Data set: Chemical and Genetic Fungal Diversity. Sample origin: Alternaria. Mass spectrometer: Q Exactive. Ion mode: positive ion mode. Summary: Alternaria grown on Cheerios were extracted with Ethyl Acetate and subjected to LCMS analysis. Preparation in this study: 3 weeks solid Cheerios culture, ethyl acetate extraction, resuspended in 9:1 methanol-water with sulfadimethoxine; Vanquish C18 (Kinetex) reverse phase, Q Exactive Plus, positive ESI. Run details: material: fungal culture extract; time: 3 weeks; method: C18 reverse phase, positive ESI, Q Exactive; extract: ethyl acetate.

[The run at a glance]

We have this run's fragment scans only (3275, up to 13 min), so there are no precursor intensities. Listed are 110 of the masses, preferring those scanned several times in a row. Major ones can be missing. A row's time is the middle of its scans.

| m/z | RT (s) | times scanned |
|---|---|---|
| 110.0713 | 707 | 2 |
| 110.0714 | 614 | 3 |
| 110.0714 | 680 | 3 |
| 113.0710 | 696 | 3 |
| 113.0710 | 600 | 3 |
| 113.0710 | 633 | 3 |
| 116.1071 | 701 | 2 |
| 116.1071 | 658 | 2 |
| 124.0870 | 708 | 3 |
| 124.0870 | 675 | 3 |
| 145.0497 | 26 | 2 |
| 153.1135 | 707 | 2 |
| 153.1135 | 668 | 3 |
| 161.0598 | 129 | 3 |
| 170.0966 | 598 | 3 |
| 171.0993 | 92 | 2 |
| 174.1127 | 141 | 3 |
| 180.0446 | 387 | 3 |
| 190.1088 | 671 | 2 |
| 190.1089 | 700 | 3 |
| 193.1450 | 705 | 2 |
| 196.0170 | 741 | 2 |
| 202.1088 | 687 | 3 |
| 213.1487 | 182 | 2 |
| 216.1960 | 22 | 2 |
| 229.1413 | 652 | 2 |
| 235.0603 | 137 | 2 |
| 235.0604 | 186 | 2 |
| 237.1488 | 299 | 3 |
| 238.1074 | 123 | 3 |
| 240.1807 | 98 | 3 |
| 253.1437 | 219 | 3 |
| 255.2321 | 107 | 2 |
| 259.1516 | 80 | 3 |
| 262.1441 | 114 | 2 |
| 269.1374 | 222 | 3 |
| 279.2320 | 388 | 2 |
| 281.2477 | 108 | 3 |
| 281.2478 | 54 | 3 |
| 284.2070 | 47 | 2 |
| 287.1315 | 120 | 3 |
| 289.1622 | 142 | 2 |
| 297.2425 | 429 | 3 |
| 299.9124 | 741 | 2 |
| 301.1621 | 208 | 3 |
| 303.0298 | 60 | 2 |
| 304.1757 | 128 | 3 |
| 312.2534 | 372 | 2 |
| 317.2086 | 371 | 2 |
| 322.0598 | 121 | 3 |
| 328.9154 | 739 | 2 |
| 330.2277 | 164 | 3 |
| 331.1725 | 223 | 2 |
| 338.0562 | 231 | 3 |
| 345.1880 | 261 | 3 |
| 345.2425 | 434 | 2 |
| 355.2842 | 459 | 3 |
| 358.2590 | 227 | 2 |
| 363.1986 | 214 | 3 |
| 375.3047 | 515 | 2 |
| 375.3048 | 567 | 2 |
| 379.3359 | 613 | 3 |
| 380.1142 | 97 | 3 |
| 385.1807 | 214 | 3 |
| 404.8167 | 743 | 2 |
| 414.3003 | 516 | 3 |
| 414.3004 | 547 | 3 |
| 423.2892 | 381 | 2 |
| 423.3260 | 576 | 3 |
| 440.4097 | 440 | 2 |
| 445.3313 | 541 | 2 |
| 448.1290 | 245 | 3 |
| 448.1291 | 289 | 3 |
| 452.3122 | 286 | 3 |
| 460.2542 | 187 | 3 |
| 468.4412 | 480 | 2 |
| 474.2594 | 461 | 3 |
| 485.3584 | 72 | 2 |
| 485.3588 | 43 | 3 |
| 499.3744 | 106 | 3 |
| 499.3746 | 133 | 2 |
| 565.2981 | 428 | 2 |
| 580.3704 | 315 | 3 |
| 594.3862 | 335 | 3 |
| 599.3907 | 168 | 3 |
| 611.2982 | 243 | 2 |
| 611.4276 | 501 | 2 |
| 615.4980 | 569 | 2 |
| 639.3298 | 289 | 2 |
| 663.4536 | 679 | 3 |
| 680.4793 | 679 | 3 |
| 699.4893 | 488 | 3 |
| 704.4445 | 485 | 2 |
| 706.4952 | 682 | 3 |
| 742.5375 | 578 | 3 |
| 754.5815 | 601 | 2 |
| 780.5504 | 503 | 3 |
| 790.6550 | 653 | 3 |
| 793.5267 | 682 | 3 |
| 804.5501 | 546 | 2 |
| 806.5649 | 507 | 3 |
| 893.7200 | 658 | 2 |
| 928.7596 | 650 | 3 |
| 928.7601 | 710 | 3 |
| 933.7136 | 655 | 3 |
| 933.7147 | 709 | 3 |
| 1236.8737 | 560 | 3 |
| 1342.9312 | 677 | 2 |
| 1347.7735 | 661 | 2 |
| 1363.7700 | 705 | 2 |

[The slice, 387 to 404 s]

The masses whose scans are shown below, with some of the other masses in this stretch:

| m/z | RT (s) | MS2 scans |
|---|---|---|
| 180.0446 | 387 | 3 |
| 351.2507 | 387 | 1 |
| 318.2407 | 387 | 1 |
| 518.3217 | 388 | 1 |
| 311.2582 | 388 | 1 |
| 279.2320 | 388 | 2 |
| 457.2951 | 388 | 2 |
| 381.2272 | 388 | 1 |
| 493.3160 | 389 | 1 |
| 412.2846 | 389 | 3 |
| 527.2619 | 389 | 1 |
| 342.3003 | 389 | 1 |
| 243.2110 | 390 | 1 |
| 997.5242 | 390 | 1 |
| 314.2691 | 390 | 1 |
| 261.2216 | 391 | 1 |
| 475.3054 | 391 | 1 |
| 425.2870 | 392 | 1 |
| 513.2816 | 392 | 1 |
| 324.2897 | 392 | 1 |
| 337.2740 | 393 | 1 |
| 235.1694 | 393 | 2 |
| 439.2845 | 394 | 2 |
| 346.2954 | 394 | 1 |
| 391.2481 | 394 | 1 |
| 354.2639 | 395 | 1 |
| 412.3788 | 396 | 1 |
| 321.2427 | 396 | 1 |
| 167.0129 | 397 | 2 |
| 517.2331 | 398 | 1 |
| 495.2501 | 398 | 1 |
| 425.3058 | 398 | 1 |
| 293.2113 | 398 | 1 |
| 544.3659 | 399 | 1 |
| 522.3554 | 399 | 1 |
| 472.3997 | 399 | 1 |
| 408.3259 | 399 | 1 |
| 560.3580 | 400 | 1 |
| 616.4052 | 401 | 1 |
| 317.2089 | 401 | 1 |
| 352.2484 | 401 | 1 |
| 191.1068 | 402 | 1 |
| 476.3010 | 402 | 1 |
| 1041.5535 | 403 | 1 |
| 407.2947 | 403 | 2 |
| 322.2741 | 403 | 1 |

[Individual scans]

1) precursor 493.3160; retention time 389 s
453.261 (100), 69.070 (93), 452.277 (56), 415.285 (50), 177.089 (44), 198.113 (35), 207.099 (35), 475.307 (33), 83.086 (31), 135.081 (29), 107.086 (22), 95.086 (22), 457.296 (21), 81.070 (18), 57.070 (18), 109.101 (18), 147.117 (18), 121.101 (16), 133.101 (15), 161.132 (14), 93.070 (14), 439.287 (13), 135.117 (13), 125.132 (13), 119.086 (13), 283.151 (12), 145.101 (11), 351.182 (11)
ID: Best ion formula, uncertain: C28H45O7+.
Peak assignments:
- 57.070 C4H9+
- 69.070 C5H9+
- 81.070 C6H9+
- 83.086 C6H11+
- 93.070 C7H9+
- 95.086 C7H11+
- 107.086 C8H11+
- 109.101 C8H13+
- 119.086 C9H11+
- 121.101 C9H13+
- 125.132 C9H17+
- 133.101 C10H13+
- 135.081 C9H11O+
- 135.117 C10H15+
- 145.101 C11H13+
- 147.117 C11H15+
- 161.132 C12H17+
- 415.285 C26H39O4+
- 452.277 C25H40O7+•
- 457.296 C28H41O5+
- 475.307 C28H43O6+

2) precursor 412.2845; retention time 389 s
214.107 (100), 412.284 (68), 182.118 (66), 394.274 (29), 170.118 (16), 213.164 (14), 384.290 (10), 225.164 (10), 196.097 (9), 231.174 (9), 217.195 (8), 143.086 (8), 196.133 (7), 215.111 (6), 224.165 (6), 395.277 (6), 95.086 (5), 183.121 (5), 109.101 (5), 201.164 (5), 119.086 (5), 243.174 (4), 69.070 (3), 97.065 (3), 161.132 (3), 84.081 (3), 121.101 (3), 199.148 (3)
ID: The ion is C26H38NO3+. Likely class: Prenol lipids.
Peak assignments:
- 95.086 C7H11+
- 109.101 C8H13+
- 119.086 C9H11+
- 143.086 C11H11+
- 170.118 C9H16NO2+
- 182.118 C10H16NO2+
- 196.097 C10H14NO3+
- 196.133 C11H18NO2+
- 201.164 C15H21+
- 213.164 C16H21+
- 217.195 C16H25+
- 224.165 C13H22NO2+
- 225.164 C17H21+
- 231.174 C16H23O+
- 243.174 C17H23O+
- 384.290 C25H38NO2+
- 394.274 C26H36NO2+
- 412.284 precursor

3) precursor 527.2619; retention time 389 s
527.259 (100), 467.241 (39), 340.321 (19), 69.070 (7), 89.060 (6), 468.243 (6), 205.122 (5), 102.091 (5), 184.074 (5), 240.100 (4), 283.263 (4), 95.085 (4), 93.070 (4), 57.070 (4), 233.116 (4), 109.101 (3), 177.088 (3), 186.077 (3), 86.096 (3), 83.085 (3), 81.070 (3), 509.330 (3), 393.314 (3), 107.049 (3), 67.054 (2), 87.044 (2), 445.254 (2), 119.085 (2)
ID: Ion C28H40NaO8+, likely [M+Na]+ of C28H40O8; structure open.
Chance of each structure for C28H40O8 [M+Na]+:
- 6alpha-hydroxyandrastin B, COC(=O)C12C(=O)C(C)=C(O)C1(C)C(C)=CC1C3(CO)CCC(OC(C)=O)C(C)(C)C3C(O)CC12C: 7%
- CC1CC(C)(C)C23CC(CC(CCCCc4cccc(O)c4)O2)OC(=O)CC(CO)OC(=O)CC1O3: 5%
- something else: 88%
Peak assignments:
- 57.070 C4H9+
- 67.054 C5H7+
- 69.070 C5H9+
- 81.070 C6H9+
- 83.085 C6H11+
- 87.044 C4H7O2+
- 93.070 C7H9+
- 95.085 C7H11+
- 107.049 C7H7O+
- 109.101 C8H13+
- 119.085 C9H11+
- 177.088 C9H14NaO2+
- 205.122 C13H17O2+
- 240.100 C12H16O5+•
- 283.263 C18H35O2+
- 467.241 C26H36NaO6+
- 527.259 precursor

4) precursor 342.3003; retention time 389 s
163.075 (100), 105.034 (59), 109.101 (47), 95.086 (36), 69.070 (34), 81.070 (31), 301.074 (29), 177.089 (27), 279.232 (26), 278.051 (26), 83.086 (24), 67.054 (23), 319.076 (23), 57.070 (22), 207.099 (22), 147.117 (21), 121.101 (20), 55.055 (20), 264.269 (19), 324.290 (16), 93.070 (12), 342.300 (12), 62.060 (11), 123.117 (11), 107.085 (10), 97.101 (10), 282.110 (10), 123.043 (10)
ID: The ion is C20H40NO3+.
Peak assignments:
- 55.055 C4H7+
- 57.070 C4H9+
- 62.060 C2H8NO+
- 67.054 C5H7+
- 69.070 C5H9+
- 81.070 C6H9+
- 83.086 C6H11+
- 93.070 C7H9+
- 95.086 C7H11+
- 97.101 C7H13+
- 105.034 C7H5O+
- 107.085 C8H11+
- 109.101 C8H13+
- 121.101 C9H13+
- 123.043 C7H7O2+
- 123.117 C9H15+
- 147.117 C11H15+
- 264.269 C18H34N+
- 279.232 C18H31O2+
- 324.290 C20H38NO2+
- 342.300 precursor

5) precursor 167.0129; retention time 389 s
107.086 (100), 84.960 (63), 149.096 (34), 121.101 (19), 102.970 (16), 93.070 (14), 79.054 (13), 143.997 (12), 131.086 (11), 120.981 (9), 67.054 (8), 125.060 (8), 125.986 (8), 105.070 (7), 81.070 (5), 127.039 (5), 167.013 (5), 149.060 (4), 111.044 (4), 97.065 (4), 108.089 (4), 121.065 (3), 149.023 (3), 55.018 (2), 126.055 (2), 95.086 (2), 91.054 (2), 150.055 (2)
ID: Likely inorganic or metal-containing ion. A better scan would help confirm this.

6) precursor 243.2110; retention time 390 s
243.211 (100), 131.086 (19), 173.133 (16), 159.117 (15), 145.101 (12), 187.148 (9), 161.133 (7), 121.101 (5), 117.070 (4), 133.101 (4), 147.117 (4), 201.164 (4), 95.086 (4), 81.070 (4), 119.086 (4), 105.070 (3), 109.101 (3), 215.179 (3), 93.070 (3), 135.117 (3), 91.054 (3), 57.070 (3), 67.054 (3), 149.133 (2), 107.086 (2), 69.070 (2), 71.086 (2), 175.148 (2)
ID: The ion is C18H27+.
Chance of each structure for C18H28O [M+H-H2O]+:
- CCC=CCC=CCC=CC=CC(O)CC=CCC (in silico): 4%
- CCC=CCC=CC=CC(O)CC=CCC=CCC (in silico): 3%
- CCC=CCC=CCC=CCC=CC=CC(O)CC (in silico): 3%
- something else: 90%
Peak assignments:
- 57.070 C4H9+
- 67.054 C5H7+
- 69.070 C5H9+
- 71.086 C5H11+
- 81.070 C6H9+
- 91.054 C7H7+
- 93.070 C7H9+
- 95.086 C7H11+
- 105.070 C8H9+
- 107.086 C8H11+
- 109.101 C8H13+
- 117.070 C9H9+
- 119.086 C9H11+
- 121.101 C9H13+
- 131.086 C10H11+
- 133.101 C10H13+
- 135.117 C10H15+
- 145.101 C11H13+
- 147.117 C11H15+
- 149.133 C11H17+
- 159.117 C12H15+
- 161.133 C12H17+
- 173.133 C13H17+
- 175.148 C13H19+
- 187.148 C14H19+
- 201.164 C15H21+
- 215.179 C16H23+
- 243.211 precursor

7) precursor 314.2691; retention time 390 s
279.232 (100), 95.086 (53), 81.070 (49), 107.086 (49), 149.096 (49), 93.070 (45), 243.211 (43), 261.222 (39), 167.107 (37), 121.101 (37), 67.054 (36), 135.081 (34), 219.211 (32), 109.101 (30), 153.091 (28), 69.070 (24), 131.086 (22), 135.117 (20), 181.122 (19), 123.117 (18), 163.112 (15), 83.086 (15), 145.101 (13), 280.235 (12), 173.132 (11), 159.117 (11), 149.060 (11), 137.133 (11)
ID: Ion C18H36NO3+, likely [M+NH4]+ of C18H32O3; structure open.
Peak assignments:
- 67.054 C5H7+
- 69.070 C5H9+
- 81.070 C6H9+
- 83.086 C6H11+
- 93.070 C7H9+
- 95.086 C7H11+
- 107.086 C8H11+
- 109.101 C8H13+
- 121.101 C9H13+
- 123.117 C9H15+
- 131.086 C10H11+
- 135.081 C9H11O+
- 135.117 C10H15+
- 137.133 C10H17+
- 145.101 C11H13+
- 149.096 C10H13O+
- 153.091 C9H13O2+
- 159.117 C12H15+
- 163.112 C11H15O+
- 167.107 C10H15O2+
- 219.211 C16H27+
- 243.211 C18H27+
- 261.222 C18H29O+
- 279.232 C18H31O2+

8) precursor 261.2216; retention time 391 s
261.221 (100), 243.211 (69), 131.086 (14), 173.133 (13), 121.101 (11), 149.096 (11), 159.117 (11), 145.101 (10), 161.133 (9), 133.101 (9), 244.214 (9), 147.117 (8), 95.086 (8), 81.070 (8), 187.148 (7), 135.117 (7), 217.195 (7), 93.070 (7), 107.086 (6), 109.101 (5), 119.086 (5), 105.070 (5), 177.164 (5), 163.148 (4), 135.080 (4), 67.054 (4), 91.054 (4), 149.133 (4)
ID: Elutes with scan 7, and together they fit one molecule, C18H32O3, as [M+NH4]+ there and [M+H-2H2O]+ here. That would make the ion C18H29O+.
Peak assignments:
- 67.054 C5H7+
- 81.070 C6H9+
- 91.054 C7H7+
- 93.070 C7H9+
- 95.086 C7H11+
- 105.070 C8H9+
- 107.086 C8H11+
- 109.101 C8H13+
- 119.086 C9H11+
- 121.101 C9H13+
- 131.086 C10H11+
- 133.101 C10H13+
- 135.080 C9H11O+
- 135.117 C10H15+
- 145.101 C11H13+
- 147.117 C11H15+
- 149.096 C10H13O+
- 149.133 C11H17+
- 159.117 C12H15+
- 161.133 C12H17+
- 163.148 C12H19+
- 173.133 C13H17+
- 177.164 C13H21+
- 187.148 C14H19+
- 217.195 C16H25+
- 243.211 C18H27+
- 261.221 precursor

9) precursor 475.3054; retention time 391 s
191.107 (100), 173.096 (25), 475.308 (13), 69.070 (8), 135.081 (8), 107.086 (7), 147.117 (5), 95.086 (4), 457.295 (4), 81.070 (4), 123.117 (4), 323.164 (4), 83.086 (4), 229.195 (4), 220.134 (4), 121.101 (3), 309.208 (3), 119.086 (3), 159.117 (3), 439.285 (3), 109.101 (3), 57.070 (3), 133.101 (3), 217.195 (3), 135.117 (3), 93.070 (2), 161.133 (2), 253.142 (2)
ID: The ion is C28H43O6+.
Peak assignments:
- 69.070 C5H9+
- 81.070 C6H9+
- 95.086 C7H11+
- 107.086 C8H11+
- 123.117 C9H15+
- 135.081 C9H11O+
- 147.117 C11H15+
- 173.096 C12H13O+
- 191.107 C12H15O2+
- 457.295 C28H41O5+
- 475.308 precursor

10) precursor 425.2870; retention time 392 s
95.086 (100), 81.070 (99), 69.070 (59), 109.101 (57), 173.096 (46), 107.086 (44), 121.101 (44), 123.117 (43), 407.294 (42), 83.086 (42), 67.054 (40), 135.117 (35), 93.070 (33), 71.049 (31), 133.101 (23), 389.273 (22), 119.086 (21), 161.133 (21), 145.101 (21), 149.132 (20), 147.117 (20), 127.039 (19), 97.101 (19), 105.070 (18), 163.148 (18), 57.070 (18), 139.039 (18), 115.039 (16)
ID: Low-mass fragments fit 163.148 C12H19+, 161.133 C12H17+, 149.132 C11H17+, 147.117 C11H15+, 145.101 C11H13+, 139.039 C7H7O3+, 135.117 C10H15+, 133.101 C10H13+, 127.039 C6H7O3+, 123.117 C9H15+, 121.101 C9H13+, 119.086 C9H11+, 115.039 C5H7O3+, 109.101 C8H13+, 107.086 C8H11+, 105.070 C8H9+, 97.101 C7H13+, 95.086 C7H11+, 93.070 C7H9+, 83.086 C6H11+, 81.070 C6H9+, 71.049 C4H7O+, 69.070 C5H9+, 67.054 C5H7+, 57.070 C4H9+. No formula scored well. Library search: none.

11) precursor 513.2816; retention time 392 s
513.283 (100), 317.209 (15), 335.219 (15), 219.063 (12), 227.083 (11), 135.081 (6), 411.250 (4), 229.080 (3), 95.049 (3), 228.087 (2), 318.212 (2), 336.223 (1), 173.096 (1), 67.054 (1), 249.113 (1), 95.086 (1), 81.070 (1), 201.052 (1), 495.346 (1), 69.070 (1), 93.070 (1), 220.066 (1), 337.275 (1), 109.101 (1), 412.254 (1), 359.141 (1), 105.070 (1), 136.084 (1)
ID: Ion C28H42NaO7+, likely [M+Na]+ of C28H42O7; structure open. A better scan would help confirm this.
Peak assignments:
- 67.054 C5H7+
- 69.070 C5H9+
- 81.070 C6H9+
- 93.070 C7H9+
- 95.049 C6H7O+
- 95.086 C7H11+
- 109.101 C8H13+
- 135.081 C9H11O+
- 173.096 C12H13O+
- 201.052 C10H10NaO3+
- 219.063 C10H12NaO4+
- 249.113 C14H17O4+
- 317.209 C18H30NaO3+
- 335.219 C18H32NaO4+
- 337.275 C21H37O3+
- 411.250 C24H36NaO4+
- 513.283 precursor

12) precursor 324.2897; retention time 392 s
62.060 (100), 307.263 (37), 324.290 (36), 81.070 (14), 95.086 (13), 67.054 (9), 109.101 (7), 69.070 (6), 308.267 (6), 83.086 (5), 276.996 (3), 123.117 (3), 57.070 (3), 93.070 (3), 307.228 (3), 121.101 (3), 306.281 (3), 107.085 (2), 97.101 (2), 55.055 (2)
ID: The ion is C20H38NO2+. Likely class: Organonitrogen compounds.
Peak assignments:
- 62.060 C2H8NO+
- 67.054 C5H7+
- 69.070 C5H9+
- 81.070 C6H9+
- 83.086 C6H11+
- 95.086 C7H11+
- 109.101 C8H13+
- 307.263 C20H35O2+
- 324.290 precursor

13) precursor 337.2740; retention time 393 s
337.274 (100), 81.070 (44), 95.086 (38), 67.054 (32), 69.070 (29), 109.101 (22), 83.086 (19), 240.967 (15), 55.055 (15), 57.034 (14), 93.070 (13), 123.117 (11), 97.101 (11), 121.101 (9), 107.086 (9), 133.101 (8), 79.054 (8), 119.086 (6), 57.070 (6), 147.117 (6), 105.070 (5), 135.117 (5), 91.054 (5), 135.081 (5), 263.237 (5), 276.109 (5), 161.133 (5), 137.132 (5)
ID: A weak lead: MG 18:2, C21H38O4, [M+H-H2O]+.
Peak assignments:
- 55.055 C4H7+
- 57.034 C3H5O+
- 57.070 C4H9+
- 67.054 C5H7+
- 69.070 C5H9+
- 79.054 C6H7+
- 81.070 C6H9+
- 83.086 C6H11+
- 91.054 C7H7+
- 93.070 C7H9+
- 95.086 C7H11+
- 97.101 C7H13+
- 105.070 C8H9+
- 107.086 C8H11+
- 109.101 C8H13+
- 119.086 C9H11+
- 121.101 C9H13+
- 123.117 C9H15+
- 133.101 C10H13+
- 135.081 C9H11O+
- 135.117 C10H15+
- 137.132 C10H17+
- 147.117 C11H15+
- 161.133 C12H17+
- 263.237 C18H31O+
- 337.274 precursor

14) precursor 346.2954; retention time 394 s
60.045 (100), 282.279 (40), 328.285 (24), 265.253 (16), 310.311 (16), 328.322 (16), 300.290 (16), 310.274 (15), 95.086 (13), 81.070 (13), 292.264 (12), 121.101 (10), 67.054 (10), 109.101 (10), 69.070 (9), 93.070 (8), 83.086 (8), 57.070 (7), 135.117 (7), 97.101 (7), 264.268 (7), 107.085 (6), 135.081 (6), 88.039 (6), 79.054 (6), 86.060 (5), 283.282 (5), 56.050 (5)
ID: Tentatively N-[(2S,3S,4R)-1,3,4-trihydroxyoctadecan-2-yl]formamide, CCCCCCCCCCCCCCC(O)C(O)C(CO)NC=O or a related isomer (C19H39NO4, [M+H]+).
Chance of each structure for C19H39NO4 [M+H]+:
- N-[(2S,3S,4R)-1,3,4-trihydroxyoctadecan-2-yl]formamide, CCCCCCCCCCCCCCC(O)C(O)C(CO)NC=O: 11%
- something else: 89%
Peak assignments:
- 56.050 C3H6N+
- 57.070 C4H9+
- 60.045 C2H6NO+
- 67.054 C5H7+
- 69.070 C5H9+
- 79.054 C6H7+
- 81.070 C6H9+
- 83.086 C6H11+
- 86.060 C4H8NO+
- 88.039 C3H6NO2+
- 93.070 C7H9+
- 95.086 C7H11+
- 97.101 C7H13+
- 107.085 C8H11+
- 109.101 C8H13+
- 121.101 C9H13+
- 135.081 C9H11O+
- 135.117 C10H15+
- 264.268 C18H34N+
- 265.253 C18H33O+
- 282.279 C18H36NO+
- 292.264 C19H34NO+
- 300.290 C18H38NO2+
- 310.274 C19H36NO2+
- 328.285 C19H38NO3+

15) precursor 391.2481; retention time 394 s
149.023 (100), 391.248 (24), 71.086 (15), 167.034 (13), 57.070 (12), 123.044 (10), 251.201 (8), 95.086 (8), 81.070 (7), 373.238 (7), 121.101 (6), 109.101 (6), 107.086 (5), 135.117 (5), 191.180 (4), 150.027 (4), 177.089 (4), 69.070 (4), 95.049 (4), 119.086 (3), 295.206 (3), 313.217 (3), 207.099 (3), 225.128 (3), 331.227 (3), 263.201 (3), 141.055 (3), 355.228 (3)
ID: Ion C23H35O5+, likely [M+H]+ of C23H34O5; structure open. A better scan would help confirm this.
Peak assignments:
- 57.070 C4H9+
- 71.086 C5H11+
- 81.070 C6H9+
- 95.086 C7H11+
- 107.086 C8H11+
- 109.101 C8H13+
- 121.101 C9H13+
- 123.044 C7H7O2+
- 135.117 C10H15+
- 149.023 C8H5O3+
- 167.034 C8H7O4+
- 191.180 C14H23+
- 251.201 C16H27O2+
- 373.238 C23H33O4+
- 391.248 precursor

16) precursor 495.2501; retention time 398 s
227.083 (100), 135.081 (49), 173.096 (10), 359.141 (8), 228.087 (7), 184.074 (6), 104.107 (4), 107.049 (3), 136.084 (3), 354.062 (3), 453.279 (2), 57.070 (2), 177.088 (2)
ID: Ion C27H40ClO6+, likely [M+H]+ of C27H39ClO6; structure open.
Chance of each structure for C27H39ClO6 [M+H]+:
- CCCCOCCOCC(O)COc1ccc(C(C)(C)c2ccc(OCC(O)CCl)cc2)cc1 (in silico): 22%
- something else: 78%
Peak assignments:
- 135.081 C9H11O+
- 173.096 C12H13O+
- 227.083 C12H16ClO2+

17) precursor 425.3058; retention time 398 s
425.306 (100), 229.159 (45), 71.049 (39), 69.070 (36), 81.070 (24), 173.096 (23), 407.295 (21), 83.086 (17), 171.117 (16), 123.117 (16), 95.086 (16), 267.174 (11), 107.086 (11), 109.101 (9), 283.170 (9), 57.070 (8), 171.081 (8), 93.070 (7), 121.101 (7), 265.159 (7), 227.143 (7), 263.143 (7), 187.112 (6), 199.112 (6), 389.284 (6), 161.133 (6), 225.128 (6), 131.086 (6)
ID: The ion is C28H41O3+.
Peak assignments:
- 57.070 C4H9+
- 69.070 C5H9+
- 71.049 C4H7O+
- 81.070 C6H9+
- 83.086 C6H11+
- 93.070 C7H9+
- 95.086 C7H11+
- 107.086 C8H11+
- 109.101 C8H13+
- 121.101 C9H13+
- 123.117 C9H15+
- 131.086 C10H11+
- 161.133 C12H17+
- 171.081 C12H11O+
- 171.117 C13H15+
- 173.096 C12H13O+
- 187.112 C13H15O+
- 199.112 C14H15O+
- 225.128 C16H17O+
- 227.143 C16H19O+
- 229.159 C16H21O+
- 265.159 C19H21O+
- 267.174 C19H23O+
- 283.170 C19H23O2+
- 389.284 C28H37O+
- 407.295 C28H39O2+
- 425.306 precursor

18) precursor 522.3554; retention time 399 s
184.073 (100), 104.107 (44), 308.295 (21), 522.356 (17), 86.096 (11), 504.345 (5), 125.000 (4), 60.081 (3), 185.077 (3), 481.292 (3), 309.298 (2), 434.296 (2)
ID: LPC 18:1, C26H52NO7P, [M+H]+; lysophosphatidylcholine by its class-specific fragments.
Peak assignments:
- 86.096 C5H12N+
- 104.107 C5H14NO+
- 125.000 C2H6O4P+
- 184.073 C5H15NO4P+
- 308.295 C20H38NO+
- 504.345 C26H51NO6P+
- 522.356 precursor

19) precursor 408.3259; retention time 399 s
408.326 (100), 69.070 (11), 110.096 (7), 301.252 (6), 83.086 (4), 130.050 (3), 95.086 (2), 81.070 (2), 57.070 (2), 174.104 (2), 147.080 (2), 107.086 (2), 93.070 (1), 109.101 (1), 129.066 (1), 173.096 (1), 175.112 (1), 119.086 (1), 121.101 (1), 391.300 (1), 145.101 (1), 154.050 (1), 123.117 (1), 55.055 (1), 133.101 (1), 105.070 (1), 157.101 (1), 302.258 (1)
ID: Best ion formula, uncertain: C28H42NO+.
Peak assignments:
- 55.055 C4H7+
- 57.070 C4H9+
- 69.070 C5H9+
- 81.070 C6H9+
- 83.086 C6H11+
- 93.070 C7H9+
- 95.086 C7H11+
- 105.070 C8H9+
- 107.086 C8H11+
- 109.101 C8H13+
- 110.096 C7H12N+
- 119.086 C9H11+
- 121.101 C9H13+
- 123.117 C9H15+
- 133.101 C10H13+
- 145.101 C11H13+
- 147.080 C10H11O+
- 157.101 C12H13+
- 173.096 C12H13O+
- 174.104 C12H14O+•
- 175.112 C12H15O+
- 301.252 C21H33O+
- 391.300 C28H39O+
- 408.326 precursor

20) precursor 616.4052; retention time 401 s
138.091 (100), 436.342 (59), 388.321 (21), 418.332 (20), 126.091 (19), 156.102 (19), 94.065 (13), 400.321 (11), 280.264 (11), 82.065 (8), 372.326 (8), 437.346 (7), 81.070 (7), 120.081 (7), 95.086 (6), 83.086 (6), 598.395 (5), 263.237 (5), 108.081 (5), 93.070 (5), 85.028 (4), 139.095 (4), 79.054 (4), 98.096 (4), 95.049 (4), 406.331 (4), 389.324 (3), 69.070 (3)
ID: Ion C32H58NO10+, likely [M+H]+ of C32H57NO10; structure open.
Peak assignments:
- 81.070 C6H9+
- 82.065 C5H8N+
- 83.086 C6H11+
- 85.028 C4H5O2+
- 93.070 C7H9+
- 94.065 C6H8N+
- 95.086 C7H11+
- 108.081 C7H10N+
- 120.081 C8H10N+
- 126.091 C7H12NO+
- 138.091 C8H12NO+
- 156.102 C8H14NO2+
- 263.237 C18H31O+
- 280.264 C18H34NO+
- 372.326 C25H42NO+
- 388.321 C25H42NO2+
- 418.332 C26H44NO3+
- 436.342 C26H46NO4+
- 598.395 C32H56NO9+

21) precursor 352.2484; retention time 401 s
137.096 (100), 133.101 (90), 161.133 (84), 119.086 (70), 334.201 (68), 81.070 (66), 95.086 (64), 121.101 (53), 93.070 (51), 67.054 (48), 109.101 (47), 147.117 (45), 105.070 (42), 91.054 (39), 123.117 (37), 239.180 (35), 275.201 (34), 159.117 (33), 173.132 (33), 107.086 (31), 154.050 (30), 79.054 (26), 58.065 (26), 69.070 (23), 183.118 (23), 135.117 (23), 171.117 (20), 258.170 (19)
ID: The ion is C20H34NO4+.
Peak assignments:
- 67.054 C5H7+
- 69.070 C5H9+
- 79.054 C6H7+
- 81.070 C6H9+
- 91.054 C7H7+
- 93.070 C7H9+
- 95.086 C7H11+
- 105.070 C8H9+
- 107.086 C8H11+
- 109.101 C8H13+
- 119.086 C9H11+
- 121.101 C9H13+
- 123.117 C9H15+
- 133.101 C10H13+
- 135.117 C10H15+
- 137.096 C9H13O+
- 147.117 C11H15+
- 154.050 C7H8NO3+
- 159.117 C12H15+
- 161.133 C12H17+
- 171.117 C13H15+
- 173.132 C13H17+
- 183.118 C14H15+
- 239.180 C18H23+
- 258.170 C13H24NO4+
- 275.201 C18H27O2+

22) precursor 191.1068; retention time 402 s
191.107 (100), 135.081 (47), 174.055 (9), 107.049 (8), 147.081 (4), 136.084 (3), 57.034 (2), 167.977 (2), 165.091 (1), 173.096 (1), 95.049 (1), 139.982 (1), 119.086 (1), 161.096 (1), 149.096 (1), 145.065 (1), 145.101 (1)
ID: The ion is C12H15O2+.
Peak assignments:
- 57.034 C3H5O+
- 107.049 C7H7O+
- 135.081 C9H11O+
- 147.081 C10H11O+
- 191.107 precursor

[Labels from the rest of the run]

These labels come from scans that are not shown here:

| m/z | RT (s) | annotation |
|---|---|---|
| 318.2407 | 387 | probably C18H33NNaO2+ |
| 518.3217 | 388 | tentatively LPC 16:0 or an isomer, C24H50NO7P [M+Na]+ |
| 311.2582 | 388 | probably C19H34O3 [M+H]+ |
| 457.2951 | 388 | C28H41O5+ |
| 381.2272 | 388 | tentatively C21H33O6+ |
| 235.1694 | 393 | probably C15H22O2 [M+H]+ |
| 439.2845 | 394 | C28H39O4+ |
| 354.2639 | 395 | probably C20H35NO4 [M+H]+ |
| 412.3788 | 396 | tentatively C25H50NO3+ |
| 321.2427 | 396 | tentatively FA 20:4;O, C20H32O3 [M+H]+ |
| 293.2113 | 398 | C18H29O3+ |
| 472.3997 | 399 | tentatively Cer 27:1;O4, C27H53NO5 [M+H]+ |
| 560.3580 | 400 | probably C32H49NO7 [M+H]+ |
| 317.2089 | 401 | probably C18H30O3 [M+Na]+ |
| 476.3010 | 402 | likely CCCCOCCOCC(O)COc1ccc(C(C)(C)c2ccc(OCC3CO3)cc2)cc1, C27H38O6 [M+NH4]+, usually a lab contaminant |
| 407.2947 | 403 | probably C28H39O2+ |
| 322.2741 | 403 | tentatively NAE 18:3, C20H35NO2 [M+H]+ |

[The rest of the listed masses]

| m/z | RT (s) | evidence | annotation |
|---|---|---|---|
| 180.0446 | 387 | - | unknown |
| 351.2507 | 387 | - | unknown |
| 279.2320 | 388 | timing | probably [M+H-H2O]+ of the molecule that gives 314.2691 (C18H32O3) |
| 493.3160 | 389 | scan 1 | tentatively C28H45O7+ |
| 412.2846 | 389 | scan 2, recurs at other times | C26H38NO3+ (perhaps background, or a peak's tail) |
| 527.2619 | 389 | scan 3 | probably C28H40O8 [M+Na]+ |
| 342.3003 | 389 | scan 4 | C20H40NO3+ |
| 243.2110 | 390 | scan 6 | C18H27+ |
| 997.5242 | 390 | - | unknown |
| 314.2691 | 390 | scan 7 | probably C18H32O3 [M+NH4]+ |
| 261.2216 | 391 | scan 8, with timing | probably [M+H-2H2O]+ of the molecule that gives 314.2691 (C18H32O3) |
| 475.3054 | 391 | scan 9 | C28H43O6+ |
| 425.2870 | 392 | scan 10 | unknown |
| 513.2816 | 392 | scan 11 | probably C28H42O7 [M+Na]+ |
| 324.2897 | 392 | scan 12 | C20H38NO2+ |
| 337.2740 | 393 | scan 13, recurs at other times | tentatively MG 18:2, C21H38O4 [M+H-H2O]+ (perhaps background, or a peak's tail) |
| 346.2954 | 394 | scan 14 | tentatively N-[(2S,3S,4R)-1,3,4-trihydroxyoctadecan-2-yl]formamide or an isomer, C19H39NO4 [M+H]+ |
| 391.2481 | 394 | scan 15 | probably C23H34O5 [M+H]+ |
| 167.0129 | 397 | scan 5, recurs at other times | probably an inorganic or metal-containing ion (perhaps background, or a peak's tail) |
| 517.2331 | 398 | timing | probably [M+Na]+ of the molecule that gives 495.2501 (C27H39ClO6) |
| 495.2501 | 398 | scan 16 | probably C27H39ClO6 [M+H]+ |
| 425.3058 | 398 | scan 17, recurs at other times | C28H41O3+ (perhaps background, or a peak's tail) |
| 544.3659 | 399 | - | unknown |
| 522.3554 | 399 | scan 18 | LPC 18:1, C26H52NO7P [M+H]+ |
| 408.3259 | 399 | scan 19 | tentatively C28H42NO+ |
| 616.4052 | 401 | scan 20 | probably C32H57NO10 [M+H]+ |
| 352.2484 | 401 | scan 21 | C20H34NO4+ |
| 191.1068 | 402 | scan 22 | C12H15O2+ |
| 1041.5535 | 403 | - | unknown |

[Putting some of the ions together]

- At 390 s, 3 masses probably come from one molecule, C18H32O3: 314.2691 [M+NH4]+, 279.2320 [M+H-H2O]+ and 261.2216 [M+H-2H2O]+.
- At 398 s, 2 masses probably come from one molecule, C27H39ClO6: 495.2501 [M+H]+ and 517.2331 [M+Na]+.